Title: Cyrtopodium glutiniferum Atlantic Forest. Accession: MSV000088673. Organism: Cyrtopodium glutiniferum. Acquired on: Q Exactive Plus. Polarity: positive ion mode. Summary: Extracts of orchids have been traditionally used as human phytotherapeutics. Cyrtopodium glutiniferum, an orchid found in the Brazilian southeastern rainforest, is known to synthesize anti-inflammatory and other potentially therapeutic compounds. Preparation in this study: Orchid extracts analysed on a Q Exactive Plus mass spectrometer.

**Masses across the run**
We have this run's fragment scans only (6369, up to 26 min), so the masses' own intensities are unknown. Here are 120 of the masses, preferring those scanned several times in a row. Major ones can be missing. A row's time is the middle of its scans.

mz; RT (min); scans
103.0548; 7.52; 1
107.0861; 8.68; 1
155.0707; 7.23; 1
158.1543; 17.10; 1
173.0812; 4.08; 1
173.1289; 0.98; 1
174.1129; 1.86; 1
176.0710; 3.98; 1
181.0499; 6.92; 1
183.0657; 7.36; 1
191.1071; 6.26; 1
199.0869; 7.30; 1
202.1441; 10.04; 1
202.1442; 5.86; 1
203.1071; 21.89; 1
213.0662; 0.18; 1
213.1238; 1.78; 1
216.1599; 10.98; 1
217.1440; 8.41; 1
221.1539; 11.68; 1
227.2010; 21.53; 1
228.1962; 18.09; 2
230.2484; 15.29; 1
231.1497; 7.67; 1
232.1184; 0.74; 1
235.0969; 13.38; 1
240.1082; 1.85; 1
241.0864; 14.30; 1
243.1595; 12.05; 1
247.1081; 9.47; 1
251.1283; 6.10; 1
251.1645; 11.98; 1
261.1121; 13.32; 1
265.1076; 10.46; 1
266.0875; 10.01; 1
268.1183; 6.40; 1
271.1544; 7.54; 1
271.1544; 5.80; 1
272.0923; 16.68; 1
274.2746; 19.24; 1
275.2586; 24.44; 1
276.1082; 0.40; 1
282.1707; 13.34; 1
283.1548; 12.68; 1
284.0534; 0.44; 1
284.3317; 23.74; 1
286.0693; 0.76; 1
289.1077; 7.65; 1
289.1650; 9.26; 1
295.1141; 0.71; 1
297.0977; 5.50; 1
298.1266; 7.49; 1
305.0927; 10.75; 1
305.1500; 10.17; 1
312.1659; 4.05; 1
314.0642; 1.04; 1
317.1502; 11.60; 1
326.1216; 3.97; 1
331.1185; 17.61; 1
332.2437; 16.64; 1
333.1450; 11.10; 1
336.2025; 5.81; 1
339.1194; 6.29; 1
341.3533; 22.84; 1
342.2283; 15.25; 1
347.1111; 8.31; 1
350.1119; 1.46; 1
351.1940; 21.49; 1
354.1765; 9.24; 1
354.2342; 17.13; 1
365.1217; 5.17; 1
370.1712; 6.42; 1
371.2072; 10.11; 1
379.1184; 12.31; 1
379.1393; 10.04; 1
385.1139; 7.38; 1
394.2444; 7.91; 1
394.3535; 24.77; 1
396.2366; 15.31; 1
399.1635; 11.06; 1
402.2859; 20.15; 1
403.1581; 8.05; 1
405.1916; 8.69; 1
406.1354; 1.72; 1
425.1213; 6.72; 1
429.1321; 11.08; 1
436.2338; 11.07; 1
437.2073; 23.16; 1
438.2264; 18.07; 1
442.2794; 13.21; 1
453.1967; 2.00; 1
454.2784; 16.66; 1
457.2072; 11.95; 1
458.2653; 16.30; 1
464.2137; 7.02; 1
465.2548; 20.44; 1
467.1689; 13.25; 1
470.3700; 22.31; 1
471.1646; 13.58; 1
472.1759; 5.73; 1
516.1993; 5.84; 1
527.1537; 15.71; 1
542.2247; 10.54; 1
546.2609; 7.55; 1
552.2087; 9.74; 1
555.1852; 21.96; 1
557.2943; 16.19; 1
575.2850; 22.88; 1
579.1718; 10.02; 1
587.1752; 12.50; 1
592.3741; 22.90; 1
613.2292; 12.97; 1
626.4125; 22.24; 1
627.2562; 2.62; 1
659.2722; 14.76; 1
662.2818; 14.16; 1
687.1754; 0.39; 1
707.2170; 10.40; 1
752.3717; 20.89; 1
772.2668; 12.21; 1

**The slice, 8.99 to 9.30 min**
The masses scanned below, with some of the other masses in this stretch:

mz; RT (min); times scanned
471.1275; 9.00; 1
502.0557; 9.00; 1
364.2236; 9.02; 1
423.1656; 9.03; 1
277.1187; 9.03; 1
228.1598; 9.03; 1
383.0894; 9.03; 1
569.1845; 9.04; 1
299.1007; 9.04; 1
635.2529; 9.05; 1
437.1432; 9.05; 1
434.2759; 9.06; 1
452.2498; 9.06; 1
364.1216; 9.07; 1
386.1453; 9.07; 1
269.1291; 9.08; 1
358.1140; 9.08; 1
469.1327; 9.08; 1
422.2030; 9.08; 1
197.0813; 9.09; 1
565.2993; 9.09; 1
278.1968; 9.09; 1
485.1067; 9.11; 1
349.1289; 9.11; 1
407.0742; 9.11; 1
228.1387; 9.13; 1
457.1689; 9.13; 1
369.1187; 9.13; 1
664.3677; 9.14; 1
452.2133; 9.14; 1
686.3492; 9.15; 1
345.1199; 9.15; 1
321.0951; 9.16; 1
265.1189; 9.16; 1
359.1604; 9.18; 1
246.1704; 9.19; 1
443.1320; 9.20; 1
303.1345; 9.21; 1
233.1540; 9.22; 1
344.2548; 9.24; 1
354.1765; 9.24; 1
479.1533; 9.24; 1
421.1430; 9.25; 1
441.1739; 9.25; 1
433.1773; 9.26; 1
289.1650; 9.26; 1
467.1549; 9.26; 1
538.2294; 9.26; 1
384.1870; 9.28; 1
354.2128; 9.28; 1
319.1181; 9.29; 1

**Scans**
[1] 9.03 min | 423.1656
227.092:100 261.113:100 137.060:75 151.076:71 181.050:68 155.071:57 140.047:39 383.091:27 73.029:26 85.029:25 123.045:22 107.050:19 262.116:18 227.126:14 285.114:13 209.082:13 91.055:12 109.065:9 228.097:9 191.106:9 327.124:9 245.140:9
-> Likely formula C21H26O9 ([M+H]+, ion C21H27O9+). (p = 0.97)

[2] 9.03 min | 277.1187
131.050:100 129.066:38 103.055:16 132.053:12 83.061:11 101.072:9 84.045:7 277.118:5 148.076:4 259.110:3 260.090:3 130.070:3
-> Likely formula C14H16N2O4 ([M+H]+, ion C14H17N2O4+). (p = 0.96). Likely class: Carboxylic acids and derivatives.
Possible structures for C14H16N2O4 [M+H]+ (probability): NC(=O)CCC(NC(=O)C=Cc1ccccc1)C(=O)O (in silico) 0.20 | other 0.80

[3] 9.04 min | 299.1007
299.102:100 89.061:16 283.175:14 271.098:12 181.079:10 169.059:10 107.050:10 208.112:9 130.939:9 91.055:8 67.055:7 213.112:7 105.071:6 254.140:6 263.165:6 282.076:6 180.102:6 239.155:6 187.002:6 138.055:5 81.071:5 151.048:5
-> Elutes with scan 2, and together they fit one molecule, C14H16N2O4, as [M+H]+ there and [M+Na]+ here. That would make the ion C14H16N2NaO4+.

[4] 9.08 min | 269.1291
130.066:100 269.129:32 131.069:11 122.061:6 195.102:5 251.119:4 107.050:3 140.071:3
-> Likely formula C16H16N2O2 ([M+H]+, ion C16H17N2O2+). (p = 0.97) Likely class: Indoles and derivatives.

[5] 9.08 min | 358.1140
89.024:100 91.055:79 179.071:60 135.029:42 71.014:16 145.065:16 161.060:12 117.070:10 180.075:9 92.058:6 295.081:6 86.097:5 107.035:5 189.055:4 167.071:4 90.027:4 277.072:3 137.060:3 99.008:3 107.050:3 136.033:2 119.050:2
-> The ion is C15H20NO9+. (p = 0.98)

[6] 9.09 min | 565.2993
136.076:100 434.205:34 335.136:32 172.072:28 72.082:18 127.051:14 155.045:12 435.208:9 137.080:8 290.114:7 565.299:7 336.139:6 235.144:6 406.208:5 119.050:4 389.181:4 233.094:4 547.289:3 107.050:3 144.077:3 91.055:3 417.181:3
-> Likely formula C26H40N6O8 ([M+H]+, ion C26H41N6O8+). (p = 1.00)

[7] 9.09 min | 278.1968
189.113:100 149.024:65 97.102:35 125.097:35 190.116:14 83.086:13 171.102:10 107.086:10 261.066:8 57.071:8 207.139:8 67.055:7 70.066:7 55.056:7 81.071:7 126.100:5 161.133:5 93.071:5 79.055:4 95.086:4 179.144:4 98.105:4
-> Likely formula C13H24O5 ([M+NH4]+, ion C13H28NO5+). (p = 0.95).
Possible structures for C13H24O5 [M+NH4]+ (probability): 9-(4-hydroxybutoxy)-9-oxononanoic acid, O=C(O)CCCCCCCC(=O)OCCCCO 0.17 | 9-(2-hydroxybutoxy)-9-oxononanoic acid, CCC(O)COC(=O)CCCCCCCC(=O)O 0.12 | other 0.71

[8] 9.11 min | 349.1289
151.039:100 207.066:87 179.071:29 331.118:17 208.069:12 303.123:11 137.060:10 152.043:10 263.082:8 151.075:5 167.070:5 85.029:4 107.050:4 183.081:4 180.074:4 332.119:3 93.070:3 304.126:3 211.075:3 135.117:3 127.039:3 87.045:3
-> Likely formula C18H20O7 ([M+H]+, ion C18H21O7+). (p = 0.98).
Possible structures for C18H20O7 [M+H]+ (probability): COc1cc(C(=O)C(CO)c2cc(OC)c(O)c(OC)c2)ccc1O 0.10 | other 0.90

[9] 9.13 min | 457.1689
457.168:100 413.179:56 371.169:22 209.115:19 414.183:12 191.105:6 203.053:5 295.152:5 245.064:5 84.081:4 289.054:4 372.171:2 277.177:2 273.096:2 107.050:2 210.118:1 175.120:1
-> Likely formula C19H30O11 ([M+Na]+, ion C19H30NaO11+). (p = 0.95)

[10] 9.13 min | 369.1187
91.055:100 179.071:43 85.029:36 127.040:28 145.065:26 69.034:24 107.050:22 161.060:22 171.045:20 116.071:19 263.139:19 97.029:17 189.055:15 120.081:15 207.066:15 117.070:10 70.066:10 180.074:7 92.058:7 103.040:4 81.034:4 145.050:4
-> Losses from the precursor: C6H10O5 to 207.066, C6H12O6 to 189.055. Small ions: 127.040 C6H7O3+, 107.050 C7H7O+, 91.055 C7H7+, 85.029 C4H5O2+, 69.034 C4H5O+. Often a marker: 91.055 (benzyl or tropylium); isomers are possible.

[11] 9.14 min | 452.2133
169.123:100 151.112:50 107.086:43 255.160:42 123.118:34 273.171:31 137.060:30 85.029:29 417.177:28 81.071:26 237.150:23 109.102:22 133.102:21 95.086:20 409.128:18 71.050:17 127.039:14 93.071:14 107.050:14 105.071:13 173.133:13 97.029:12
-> Comes out with scan 9, and the two masses fit one molecule, C19H30O11, as [M+Na]+ there and [M+NH4]+ here. The ion is then C19H34NO11+.

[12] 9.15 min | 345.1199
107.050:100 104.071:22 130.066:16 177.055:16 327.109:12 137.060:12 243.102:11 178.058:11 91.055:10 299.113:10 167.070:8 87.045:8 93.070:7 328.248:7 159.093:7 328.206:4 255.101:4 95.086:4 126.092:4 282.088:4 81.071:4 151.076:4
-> Small ions: 130.066 C9H8N+, 107.050 C7H7O+, 104.071 C4H10NO2+, 91.055 C7H7+, 87.045 C4H7O2+. Often a marker: 130.066 (indole methylene); isomers are possible. Candidate ion formulas, none certain: C16H17N4O5+, score 0.73. The first would be C16H16N4O5 as [M+H]+.

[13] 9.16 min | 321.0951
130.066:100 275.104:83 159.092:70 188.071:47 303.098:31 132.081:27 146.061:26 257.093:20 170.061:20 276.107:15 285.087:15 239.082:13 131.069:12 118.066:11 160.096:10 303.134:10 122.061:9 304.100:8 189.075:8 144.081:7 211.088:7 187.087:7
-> Small ions: 159.092 C10H11N2+, 146.061 C9H8NO+, 132.081 C9H10N+, 130.066 C9H8N+, 118.066 C8H8N+. Often a marker: 159.092 (tryptophan immonium), 130.066 (indole methylene); isomers are possible. Candidate ion formulas, none certain: C12H13N6O5+, score 0.19.

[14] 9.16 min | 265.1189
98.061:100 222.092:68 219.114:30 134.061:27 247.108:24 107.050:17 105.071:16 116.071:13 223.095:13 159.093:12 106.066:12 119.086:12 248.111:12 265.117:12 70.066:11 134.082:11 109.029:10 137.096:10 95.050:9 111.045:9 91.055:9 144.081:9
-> Losses from the precursor: H2O to 247.108, CH2O2 to 219.114. Likely formula C13H16N2O4 ([M+H]+, ion C13H17N2O4+). (p = 0.75)

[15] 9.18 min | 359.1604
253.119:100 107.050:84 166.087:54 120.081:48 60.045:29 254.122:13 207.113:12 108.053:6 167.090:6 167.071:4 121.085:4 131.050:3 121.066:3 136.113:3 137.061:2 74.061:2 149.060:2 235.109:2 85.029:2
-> Likely formula C19H22N2O5 ([M+H]+, ion C19H23N2O5+). (p = 0.96) Likely class: Carboxylic acids and derivatives.

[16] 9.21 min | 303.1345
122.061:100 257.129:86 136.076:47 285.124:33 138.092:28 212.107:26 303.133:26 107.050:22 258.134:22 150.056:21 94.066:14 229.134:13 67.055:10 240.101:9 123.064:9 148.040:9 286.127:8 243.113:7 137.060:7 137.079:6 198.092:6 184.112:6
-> The ion is C16H19N2O4+. (p = 1.00)

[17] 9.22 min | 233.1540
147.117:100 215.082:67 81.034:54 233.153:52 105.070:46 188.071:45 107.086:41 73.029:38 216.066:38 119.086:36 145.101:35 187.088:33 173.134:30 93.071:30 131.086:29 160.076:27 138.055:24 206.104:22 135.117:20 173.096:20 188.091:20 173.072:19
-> The ion is C15H21O2+. (p = 1.00)

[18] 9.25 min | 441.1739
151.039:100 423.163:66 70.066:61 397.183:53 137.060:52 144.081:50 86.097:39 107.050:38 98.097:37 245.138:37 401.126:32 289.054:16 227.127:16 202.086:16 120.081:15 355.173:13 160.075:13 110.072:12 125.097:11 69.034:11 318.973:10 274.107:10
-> Small ions: 151.039 C8H7O3+, 110.072 C5H8N3+, 107.050 C7H7O+, 98.097 C6H12N+, 86.097 C5H12N+. Often a marker: 86.097 (leucine or isoleucine immonium); isomers are possible.

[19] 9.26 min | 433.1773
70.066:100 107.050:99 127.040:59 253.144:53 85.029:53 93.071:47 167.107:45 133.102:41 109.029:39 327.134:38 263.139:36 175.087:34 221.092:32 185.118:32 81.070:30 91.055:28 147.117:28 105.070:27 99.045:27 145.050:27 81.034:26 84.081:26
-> Likely formula C25H24N2O5 ([M+H]+, ion C25H25N2O5+). This scan alone may not settle the call. (p = 0.74)

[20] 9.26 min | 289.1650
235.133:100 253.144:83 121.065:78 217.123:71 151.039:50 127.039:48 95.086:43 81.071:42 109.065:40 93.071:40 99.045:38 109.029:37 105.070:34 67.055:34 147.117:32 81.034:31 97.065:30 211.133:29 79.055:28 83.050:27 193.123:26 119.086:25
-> Losses from the precursor: 2 H2O to 253.144, 3 H2O to 235.133. Likely formula C14H24O6 ([M+H]+, ion C14H25O6+). (p = 0.83)

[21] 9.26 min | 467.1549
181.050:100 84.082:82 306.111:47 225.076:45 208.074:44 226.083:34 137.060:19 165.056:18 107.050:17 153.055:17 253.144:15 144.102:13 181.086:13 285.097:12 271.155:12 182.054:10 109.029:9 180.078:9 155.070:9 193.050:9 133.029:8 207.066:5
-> Small ions: 153.055 C8H9O3+, 144.102 C7H14NO2+, 109.029 C6H5O2+, 107.050 C7H7O+, 84.082 C5H10N+. Often a marker: 84.082 (lysine or pipecolate immonium); isomers are possible. Candidate ion formulas, none certain: C16H28N4O10P+, score 0.13.

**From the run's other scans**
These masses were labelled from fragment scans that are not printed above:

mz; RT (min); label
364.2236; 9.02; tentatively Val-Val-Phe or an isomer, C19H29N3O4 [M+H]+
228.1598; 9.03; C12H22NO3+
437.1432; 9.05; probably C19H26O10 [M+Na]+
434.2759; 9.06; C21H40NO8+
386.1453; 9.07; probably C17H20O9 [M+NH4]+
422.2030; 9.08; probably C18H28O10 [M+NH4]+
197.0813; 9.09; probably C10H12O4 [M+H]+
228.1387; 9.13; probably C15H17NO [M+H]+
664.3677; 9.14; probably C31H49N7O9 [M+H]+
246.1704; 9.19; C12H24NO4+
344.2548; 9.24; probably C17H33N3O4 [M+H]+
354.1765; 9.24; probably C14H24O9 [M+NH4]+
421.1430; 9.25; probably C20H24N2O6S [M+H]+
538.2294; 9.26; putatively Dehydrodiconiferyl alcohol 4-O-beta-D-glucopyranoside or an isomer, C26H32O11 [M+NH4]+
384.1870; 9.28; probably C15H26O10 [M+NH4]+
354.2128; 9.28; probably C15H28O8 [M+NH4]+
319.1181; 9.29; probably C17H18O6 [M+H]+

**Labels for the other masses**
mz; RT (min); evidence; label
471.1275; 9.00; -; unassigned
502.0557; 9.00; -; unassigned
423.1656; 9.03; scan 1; probably C21H26O9 [M+H]+
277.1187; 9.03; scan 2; probably C14H16N2O4 [M+H]+
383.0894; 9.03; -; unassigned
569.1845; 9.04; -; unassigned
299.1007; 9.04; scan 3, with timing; probably [M+Na]+ of the molecule that gives 277.1187 (C14H16N2O4)
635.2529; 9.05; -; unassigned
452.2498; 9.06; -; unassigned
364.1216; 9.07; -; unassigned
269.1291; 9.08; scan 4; probably C16H16N2O2 [M+H]+
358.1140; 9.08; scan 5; C15H20NO9+
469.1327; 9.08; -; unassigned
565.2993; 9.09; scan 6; probably C26H40N6O8 [M+H]+
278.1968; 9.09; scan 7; probably C13H24O5 [M+NH4]+
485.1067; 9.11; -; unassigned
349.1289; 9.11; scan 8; probably C18H20O7 [M+H]+
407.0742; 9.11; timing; probably [M+K]+ of the molecule that gives 386.1453 (C17H20O9)
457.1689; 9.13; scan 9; probably C19H30O11 [M+Na]+
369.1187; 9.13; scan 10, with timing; probably [M+H]+ of the molecule that gives 386.1453 (C17H20O9)
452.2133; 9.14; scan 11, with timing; probably [M+NH4]+ of the molecule that gives 457.1689 (C19H30O11)
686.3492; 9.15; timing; probably [M+Na]+ of the molecule that gives 664.3677 (C31H49N7O9)
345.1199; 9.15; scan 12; unassigned
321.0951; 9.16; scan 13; unassigned
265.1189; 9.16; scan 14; probably C13H16N2O4 [M+H]+
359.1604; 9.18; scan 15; probably C19H22N2O5 [M+H]+
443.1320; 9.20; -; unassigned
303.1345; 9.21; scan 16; C16H19N2O4+
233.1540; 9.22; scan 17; C15H21O2+
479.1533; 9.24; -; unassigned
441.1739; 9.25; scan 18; unassigned
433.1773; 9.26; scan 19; probably C25H24N2O5 [M+H]+
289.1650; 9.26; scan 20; probably C14H24O6 [M+H]+
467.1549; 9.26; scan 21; unassigned

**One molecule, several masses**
- At 9.03 min, 2 masses probably come from one molecule, C14H16N2O4: 277.1187 [M+H]+ and 299.1007 [M+Na]+.
- At 9.07 min, 3 masses probably come from one molecule, C17H20O9: 386.1453 [M+NH4]+, 369.1187 [M+H]+ and 407.0742 [M+K]+.
- At 9.13 min, 2 masses probably come from one molecule, C19H30O11: 457.1689 [M+Na]+ and 452.2133 [M+NH4]+.
- At 9.14 min, 2 masses probably come from one molecule, C31H49N7O9: 664.3677 [M+H]+ and 686.3492 [M+Na]+.